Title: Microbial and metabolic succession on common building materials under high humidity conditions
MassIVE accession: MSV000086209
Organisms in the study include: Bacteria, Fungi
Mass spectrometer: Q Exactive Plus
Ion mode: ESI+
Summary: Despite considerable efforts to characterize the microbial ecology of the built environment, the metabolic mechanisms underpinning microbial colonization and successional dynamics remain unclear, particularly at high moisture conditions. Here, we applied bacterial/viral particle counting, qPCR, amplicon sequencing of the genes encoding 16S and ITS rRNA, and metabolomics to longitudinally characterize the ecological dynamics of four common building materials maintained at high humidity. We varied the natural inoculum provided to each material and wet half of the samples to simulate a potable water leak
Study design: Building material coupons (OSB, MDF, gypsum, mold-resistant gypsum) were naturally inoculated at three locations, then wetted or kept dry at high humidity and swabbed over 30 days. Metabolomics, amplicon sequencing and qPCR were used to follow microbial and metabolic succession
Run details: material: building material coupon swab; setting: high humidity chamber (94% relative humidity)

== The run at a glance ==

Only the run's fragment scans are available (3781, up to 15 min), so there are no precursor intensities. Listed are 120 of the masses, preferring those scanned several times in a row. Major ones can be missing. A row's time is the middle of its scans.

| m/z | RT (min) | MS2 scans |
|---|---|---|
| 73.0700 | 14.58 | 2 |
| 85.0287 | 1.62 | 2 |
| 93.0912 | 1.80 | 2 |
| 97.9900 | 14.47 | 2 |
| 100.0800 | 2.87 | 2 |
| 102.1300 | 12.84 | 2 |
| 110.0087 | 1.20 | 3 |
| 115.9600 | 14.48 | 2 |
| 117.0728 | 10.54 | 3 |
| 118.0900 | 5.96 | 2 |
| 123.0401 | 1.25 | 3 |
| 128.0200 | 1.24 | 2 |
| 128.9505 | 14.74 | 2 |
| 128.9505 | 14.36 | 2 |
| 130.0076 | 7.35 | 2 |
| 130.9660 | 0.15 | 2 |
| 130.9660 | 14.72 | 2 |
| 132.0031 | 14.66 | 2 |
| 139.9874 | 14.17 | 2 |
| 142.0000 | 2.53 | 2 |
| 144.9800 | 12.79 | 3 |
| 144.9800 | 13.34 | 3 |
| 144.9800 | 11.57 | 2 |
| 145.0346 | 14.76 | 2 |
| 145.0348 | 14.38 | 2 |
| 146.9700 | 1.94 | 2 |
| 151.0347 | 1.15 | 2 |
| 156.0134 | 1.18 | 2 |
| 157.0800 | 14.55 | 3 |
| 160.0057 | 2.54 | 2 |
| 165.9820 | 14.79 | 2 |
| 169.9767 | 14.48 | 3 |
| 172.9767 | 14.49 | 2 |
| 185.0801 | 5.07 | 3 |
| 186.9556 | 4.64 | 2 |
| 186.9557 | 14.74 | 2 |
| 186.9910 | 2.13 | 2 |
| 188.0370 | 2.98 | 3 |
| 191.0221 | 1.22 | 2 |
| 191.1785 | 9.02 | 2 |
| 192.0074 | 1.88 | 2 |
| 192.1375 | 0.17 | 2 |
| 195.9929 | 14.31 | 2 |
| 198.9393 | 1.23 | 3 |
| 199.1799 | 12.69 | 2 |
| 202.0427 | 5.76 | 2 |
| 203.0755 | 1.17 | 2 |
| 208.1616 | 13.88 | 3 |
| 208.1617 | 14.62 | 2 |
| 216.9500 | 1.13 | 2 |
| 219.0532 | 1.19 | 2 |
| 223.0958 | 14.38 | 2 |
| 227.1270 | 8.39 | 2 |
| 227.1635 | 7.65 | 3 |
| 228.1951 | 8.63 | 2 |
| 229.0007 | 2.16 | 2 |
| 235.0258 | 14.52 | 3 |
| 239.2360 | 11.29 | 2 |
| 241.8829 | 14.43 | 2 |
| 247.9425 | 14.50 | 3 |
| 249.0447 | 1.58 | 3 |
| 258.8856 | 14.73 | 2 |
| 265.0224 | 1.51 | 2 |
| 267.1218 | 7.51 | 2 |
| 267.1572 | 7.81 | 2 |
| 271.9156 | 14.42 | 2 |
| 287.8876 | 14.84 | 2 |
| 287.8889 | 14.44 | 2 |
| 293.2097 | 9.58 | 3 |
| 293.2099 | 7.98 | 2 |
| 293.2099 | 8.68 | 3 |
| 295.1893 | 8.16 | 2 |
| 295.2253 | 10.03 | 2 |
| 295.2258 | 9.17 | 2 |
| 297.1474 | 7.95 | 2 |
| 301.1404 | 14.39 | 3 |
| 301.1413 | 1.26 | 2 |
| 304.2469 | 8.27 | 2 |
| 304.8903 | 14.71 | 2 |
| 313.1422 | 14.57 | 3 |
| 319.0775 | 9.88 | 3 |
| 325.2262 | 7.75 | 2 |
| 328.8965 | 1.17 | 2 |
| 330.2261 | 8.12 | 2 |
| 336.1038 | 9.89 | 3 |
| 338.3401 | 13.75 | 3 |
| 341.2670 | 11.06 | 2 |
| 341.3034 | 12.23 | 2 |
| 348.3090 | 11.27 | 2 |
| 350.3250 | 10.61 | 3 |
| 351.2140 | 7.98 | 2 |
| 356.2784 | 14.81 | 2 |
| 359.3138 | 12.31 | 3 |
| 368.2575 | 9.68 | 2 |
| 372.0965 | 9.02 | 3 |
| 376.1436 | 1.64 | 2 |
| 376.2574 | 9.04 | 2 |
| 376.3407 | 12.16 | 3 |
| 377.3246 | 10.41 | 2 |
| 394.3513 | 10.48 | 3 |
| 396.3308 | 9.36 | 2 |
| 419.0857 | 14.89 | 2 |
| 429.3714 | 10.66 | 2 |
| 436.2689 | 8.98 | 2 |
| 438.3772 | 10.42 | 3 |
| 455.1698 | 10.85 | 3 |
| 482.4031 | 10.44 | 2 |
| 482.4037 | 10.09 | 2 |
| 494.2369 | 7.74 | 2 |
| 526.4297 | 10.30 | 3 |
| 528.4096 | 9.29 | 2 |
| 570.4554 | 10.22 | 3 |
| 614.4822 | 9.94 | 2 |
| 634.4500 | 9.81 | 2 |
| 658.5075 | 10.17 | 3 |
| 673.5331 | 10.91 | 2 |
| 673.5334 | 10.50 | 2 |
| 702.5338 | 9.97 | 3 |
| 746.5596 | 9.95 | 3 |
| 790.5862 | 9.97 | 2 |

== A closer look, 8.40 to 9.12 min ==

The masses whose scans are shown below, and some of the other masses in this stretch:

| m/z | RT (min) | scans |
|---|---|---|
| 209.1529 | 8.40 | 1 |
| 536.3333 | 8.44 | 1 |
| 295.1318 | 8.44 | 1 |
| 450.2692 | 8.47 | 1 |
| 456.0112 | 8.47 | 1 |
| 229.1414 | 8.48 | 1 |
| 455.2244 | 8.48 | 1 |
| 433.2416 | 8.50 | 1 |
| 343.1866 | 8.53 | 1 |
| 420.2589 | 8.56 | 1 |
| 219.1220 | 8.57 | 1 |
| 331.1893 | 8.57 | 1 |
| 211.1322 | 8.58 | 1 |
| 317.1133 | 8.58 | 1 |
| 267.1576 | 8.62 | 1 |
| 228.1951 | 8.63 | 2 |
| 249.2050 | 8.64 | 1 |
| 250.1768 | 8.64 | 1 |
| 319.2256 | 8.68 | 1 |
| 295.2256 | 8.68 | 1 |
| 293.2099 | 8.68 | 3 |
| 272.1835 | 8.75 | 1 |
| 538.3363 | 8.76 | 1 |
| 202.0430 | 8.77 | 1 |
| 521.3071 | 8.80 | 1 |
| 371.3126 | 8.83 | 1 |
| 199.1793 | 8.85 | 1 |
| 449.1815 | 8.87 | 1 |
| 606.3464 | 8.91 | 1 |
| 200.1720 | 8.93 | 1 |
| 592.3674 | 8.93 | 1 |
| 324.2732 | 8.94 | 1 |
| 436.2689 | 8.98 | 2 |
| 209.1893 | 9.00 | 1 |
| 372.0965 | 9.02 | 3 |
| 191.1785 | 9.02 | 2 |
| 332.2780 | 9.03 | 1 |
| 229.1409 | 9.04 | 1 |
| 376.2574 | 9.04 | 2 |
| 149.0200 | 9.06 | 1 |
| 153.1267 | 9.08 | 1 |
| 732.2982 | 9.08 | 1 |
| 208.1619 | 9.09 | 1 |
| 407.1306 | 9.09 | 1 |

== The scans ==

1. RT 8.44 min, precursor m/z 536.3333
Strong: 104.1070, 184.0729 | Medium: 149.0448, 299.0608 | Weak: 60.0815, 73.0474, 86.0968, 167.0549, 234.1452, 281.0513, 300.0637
A weak lead: LPC 18:2;O, C26H50NO8P, [M+H]+.
Annotated peaks: 86.0968 C5H12N+; 104.1070 C5H14NO+; 149.0448 C5H9O5+; 184.0729 C5H15NO4P+

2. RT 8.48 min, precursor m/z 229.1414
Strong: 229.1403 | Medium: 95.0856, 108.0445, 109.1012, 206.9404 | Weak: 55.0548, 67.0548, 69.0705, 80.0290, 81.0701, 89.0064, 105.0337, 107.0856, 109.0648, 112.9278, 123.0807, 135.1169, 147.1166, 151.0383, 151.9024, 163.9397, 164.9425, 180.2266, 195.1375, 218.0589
No confident formula. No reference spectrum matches.

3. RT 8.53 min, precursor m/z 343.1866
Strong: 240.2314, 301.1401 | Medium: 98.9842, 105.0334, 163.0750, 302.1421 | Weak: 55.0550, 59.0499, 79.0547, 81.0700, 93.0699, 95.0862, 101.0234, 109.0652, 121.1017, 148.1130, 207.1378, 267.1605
Ion C19H28NaO4+, likely [M+Na]+ of C19H28O4; structure open. This ion alone may not settle the call.
Annotated peaks: 55.0550 C4H7+; 59.0499 C3H7O+; 79.0547 C6H7+; 81.0700 C6H9+; 93.0699 C7H9+; 95.0862 C7H11+; 101.0234 C4H5O3+; 105.0334 C7H5O+; 109.0652 C7H9O+; 121.1017 C9H13+; 163.0750 C10H11O2+ (C9H17NaO2 lost); 207.1378 C13H19O2+ (C6H9NaO2 lost); 267.1605 C15H23O4+ (C4H5Na lost); 301.1401 C16H22NaO4+ (C3H6 lost)

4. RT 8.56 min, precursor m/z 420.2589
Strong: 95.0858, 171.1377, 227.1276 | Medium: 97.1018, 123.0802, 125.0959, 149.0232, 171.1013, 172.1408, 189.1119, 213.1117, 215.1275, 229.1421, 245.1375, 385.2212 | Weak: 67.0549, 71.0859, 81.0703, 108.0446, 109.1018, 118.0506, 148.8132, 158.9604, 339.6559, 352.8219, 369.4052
Ion formula probably C20H38NO8+.
Annotated peaks: 67.0549 C5H7+; 71.0859 C5H11+; 81.0703 C6H9+; 95.0858 C7H11+; 97.1018 C7H13+; 109.1018 C8H13+; 123.0802 C8H11O+; 125.0959 C8H13O+; 149.0232 C8H5O3+; 171.1013 C9H15O3+; 171.1377 C10H19O2+; 189.1119 C9H17O4+; 213.1117 C11H17O4+; 215.1275 C11H19O4+; 227.1276 C12H19O4+ (C8H19NO4 lost); 229.1421 C12H21O4+ (C8H17NO4 lost); 245.1375 C12H21O5+ (C8H17NO3 lost); 385.2212 C20H33O7+ (H2O + NH3 lost)

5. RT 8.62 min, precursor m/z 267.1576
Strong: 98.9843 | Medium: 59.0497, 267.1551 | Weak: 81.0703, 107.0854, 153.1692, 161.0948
Ion formula probably C15H23O4+. A better scan would help confirm this. Much of the strong signal is not assigned to this ion.

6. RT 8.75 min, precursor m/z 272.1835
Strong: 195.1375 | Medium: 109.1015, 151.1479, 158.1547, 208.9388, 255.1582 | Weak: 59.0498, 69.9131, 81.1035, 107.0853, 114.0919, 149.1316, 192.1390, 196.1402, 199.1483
Ion C14H26NO4+, likely [M+NH4]+ of C14H22O4; structure open.
Annotated peaks: 59.0498 C3H7O+; 107.0853 C8H11+ (C6H15NO4 lost); 109.1015 C8H13+ (C6H13NO4 lost); 149.1316 C11H17+ (C3H9NO4 lost); 151.1479 C11H19+ (C3H7NO4 lost); 158.1547 C9H20NO+ (C5H6O3 lost); 192.1390 C12H18NO+; 195.1375 C12H19O2+ (C2H7NO2 lost); 255.1582 C14H23O4+ (NH3 lost)

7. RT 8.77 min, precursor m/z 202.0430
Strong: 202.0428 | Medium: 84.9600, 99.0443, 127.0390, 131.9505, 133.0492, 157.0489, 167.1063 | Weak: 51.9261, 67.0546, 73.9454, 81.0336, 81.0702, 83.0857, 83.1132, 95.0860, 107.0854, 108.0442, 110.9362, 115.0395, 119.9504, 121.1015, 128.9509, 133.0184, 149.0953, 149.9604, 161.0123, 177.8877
No confident formula. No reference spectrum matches.

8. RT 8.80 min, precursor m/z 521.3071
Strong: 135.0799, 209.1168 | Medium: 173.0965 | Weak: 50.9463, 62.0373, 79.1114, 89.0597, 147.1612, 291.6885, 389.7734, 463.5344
Small ions: 147.1612 C6H19N4+, 89.0597 C4H9O2+. Ranked ion formulas (unconfirmed): C27H46NaO8+ 0.15. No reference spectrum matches.

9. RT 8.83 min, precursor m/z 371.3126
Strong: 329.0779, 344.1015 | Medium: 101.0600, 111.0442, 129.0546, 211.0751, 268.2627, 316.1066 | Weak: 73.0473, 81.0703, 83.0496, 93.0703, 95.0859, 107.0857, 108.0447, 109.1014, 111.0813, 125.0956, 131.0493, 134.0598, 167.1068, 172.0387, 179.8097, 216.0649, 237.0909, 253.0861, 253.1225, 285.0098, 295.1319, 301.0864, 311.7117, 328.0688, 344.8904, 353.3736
Ion formula probably C22H43O4+. This spectrum alone may not be enough to confirm it. Much of the strong signal is not assigned to this ion.

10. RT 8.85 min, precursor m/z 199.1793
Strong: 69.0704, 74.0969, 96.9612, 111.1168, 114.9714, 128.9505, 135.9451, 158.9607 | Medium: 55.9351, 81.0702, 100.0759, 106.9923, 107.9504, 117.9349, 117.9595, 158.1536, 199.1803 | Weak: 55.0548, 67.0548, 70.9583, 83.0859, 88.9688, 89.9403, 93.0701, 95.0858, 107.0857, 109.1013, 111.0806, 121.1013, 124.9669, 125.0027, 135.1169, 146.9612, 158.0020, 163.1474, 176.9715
Ion formula probably C11H23N2O+. This ion alone may not settle the call. Much of the strong signal is not assigned to this ion.

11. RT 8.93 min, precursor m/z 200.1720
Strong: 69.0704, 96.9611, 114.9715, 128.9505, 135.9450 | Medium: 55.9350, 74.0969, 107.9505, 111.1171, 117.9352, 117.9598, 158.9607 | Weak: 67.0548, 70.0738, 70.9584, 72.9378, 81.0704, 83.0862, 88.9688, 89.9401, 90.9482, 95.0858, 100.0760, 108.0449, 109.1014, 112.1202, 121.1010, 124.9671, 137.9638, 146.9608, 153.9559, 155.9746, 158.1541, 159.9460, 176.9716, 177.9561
Ion formula C12H23O2+; adduct and structure open. The selected precursor is its M+1 isotope peak.

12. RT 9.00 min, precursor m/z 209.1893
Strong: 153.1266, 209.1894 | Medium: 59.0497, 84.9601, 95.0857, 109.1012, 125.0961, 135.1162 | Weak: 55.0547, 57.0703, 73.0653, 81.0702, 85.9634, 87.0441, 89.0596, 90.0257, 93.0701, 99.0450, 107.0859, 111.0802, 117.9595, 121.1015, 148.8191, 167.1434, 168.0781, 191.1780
Ion C14H25O+, likely [M+H]+ of C14H24O; structure open.
Annotated peaks: 55.0547 C4H7+ (C10H18O lost); 57.0703 C4H9+ (C10H16O lost); 59.0497 C3H7O+ (C11H18 lost); 73.0653 C4H9O+ (C10H16 lost); 81.0702 C6H9+ (C8H16O lost); 93.0701 C7H9+ (C7H16O lost); 95.0857 C7H11+ (C7H14O lost); 107.0859 C8H11+ (C6H14O lost); 109.1012 C8H13+ (C6H12O lost); 111.0802 C7H11O+ (C7H14 lost); 121.1015 C9H13+ (C5H12O lost); 125.0961 C8H13O+ (C6H12 lost); 135.1162 C10H15+ (C4H10O lost); 153.1266 C10H17O+ (C4H8 lost); 167.1434 C11H19O+ (C3H6 lost); 209.1894 precursor

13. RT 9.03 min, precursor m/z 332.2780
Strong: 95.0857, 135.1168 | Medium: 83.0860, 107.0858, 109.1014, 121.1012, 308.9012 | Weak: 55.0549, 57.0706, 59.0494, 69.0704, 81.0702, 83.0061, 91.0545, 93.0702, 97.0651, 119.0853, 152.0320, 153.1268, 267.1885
Ion C18H38NO4+, likely [M+NH4]+ of C18H34O4; structure open.
Annotated peaks: 55.0549 C4H7+; 57.0706 C4H9+; 69.0704 C5H9+; 81.0702 C6H9+; 83.0860 C6H11+; 91.0545 C7H7+; 93.0702 C7H9+; 95.0857 C7H11+; 97.0651 C6H9O+; 107.0858 C8H11+; 109.1014 C8H13+; 119.0853 C9H11+; 121.1012 C9H13+; 135.1168 C10H15+; 153.1268 C10H17O+
Candidates for C18H34O4 [M+NH4]+, with the chance of each: 29% CC(C)CC(C)(C#CC(C)(CC(C)C)OCCO)OCCO; 71% something else

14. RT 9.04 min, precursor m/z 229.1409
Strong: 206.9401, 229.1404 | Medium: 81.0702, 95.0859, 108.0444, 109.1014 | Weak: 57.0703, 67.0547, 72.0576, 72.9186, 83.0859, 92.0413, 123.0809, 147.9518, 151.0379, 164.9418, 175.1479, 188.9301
Ion formula probably C10H22NaO4+. This ion alone may not settle the call.

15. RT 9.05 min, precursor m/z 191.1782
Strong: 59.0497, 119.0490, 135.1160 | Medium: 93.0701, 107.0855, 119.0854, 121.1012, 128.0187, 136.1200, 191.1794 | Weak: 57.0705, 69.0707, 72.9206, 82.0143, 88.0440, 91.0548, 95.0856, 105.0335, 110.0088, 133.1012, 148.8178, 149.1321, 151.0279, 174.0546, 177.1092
Elutes with scan 12, and together they fit one molecule, C14H24O, as [M+H]+ there and [M+H-H2O]+ here. So this ion is probably C14H23+.

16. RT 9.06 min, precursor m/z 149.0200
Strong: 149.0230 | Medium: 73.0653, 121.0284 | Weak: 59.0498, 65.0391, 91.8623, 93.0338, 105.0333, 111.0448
Ion formula C8H5O3+; adduct and structure open.

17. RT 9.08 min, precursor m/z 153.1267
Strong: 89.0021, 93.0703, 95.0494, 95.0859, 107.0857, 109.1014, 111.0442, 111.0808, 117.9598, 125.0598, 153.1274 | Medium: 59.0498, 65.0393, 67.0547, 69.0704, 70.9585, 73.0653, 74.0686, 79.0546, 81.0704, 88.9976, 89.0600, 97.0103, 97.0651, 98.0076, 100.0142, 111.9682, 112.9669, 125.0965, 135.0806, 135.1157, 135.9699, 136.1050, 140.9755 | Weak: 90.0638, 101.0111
Ion formula C10H17O+; adduct and structure open.

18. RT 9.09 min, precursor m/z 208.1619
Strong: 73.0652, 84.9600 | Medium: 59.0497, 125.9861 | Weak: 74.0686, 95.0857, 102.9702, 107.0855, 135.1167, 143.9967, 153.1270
Ion formula probably C10H23O4+. The selected precursor is its M+1 isotope peak.

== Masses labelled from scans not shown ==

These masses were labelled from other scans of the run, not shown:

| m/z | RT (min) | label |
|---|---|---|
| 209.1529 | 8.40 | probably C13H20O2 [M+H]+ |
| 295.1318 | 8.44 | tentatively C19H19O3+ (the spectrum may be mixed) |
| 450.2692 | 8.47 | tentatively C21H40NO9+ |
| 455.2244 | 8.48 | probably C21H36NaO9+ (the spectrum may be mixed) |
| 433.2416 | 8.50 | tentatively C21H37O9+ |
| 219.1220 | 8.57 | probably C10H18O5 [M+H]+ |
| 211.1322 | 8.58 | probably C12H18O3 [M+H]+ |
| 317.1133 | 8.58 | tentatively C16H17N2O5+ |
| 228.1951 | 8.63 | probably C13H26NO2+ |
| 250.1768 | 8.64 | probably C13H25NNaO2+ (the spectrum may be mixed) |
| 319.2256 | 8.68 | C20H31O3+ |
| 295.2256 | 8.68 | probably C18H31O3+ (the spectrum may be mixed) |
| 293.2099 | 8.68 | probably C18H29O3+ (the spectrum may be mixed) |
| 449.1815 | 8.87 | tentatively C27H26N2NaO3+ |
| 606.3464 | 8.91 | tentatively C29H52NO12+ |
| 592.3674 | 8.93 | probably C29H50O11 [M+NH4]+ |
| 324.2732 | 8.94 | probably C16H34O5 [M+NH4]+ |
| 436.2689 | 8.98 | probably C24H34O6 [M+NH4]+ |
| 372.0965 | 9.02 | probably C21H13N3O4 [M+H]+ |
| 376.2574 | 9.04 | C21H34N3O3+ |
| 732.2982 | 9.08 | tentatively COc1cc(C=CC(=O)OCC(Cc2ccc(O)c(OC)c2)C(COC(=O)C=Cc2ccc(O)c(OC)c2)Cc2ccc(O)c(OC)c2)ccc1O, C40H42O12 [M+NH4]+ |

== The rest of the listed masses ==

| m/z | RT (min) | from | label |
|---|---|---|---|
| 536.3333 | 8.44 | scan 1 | tentatively LPC 18:2;O, C26H50NO8P [M+H]+ |
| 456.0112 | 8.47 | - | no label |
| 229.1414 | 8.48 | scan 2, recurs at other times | no label (perhaps background, or a peak's tail) |
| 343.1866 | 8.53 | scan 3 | probably C19H28O4 [M+Na]+ |
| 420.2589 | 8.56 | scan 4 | tentatively C20H38NO8+ |
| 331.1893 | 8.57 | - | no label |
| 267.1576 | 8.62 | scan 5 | tentatively C15H23O4+ (the spectrum may be mixed) |
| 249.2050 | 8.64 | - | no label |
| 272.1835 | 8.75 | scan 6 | probably C14H22O4 [M+NH4]+ |
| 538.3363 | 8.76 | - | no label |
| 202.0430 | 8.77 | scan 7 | no label |
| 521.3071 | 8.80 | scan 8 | no label |
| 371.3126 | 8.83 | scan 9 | tentatively C22H43O4+ (the spectrum may be mixed) |
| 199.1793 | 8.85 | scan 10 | tentatively C11H23N2O+ (the spectrum may be mixed) |
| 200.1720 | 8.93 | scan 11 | perhaps an isotope peak of C12H23O2+ |
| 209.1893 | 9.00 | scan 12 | probably C14H24O [M+H]+ |
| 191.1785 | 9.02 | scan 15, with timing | probably [M+H-H2O]+ of the molecule that gives 209.1893 (C14H24O) |
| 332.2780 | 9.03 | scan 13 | probably C18H34O4 [M+NH4]+ |
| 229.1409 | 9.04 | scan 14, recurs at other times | tentatively C10H22NaO4+ (perhaps background, or a peak's tail) |
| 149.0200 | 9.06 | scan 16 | probably C8H5O3+ |
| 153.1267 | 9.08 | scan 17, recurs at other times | probably C10H17O+ (perhaps background, or a peak's tail) |
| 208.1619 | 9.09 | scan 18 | perhaps an isotope peak of C10H23O4+ |
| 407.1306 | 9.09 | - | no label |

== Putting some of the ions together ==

- At 9.00 min, 2 masses probably come from one molecule, C14H24O: 209.1893 [M+H]+ and 191.1785 [M+H-H2O]+.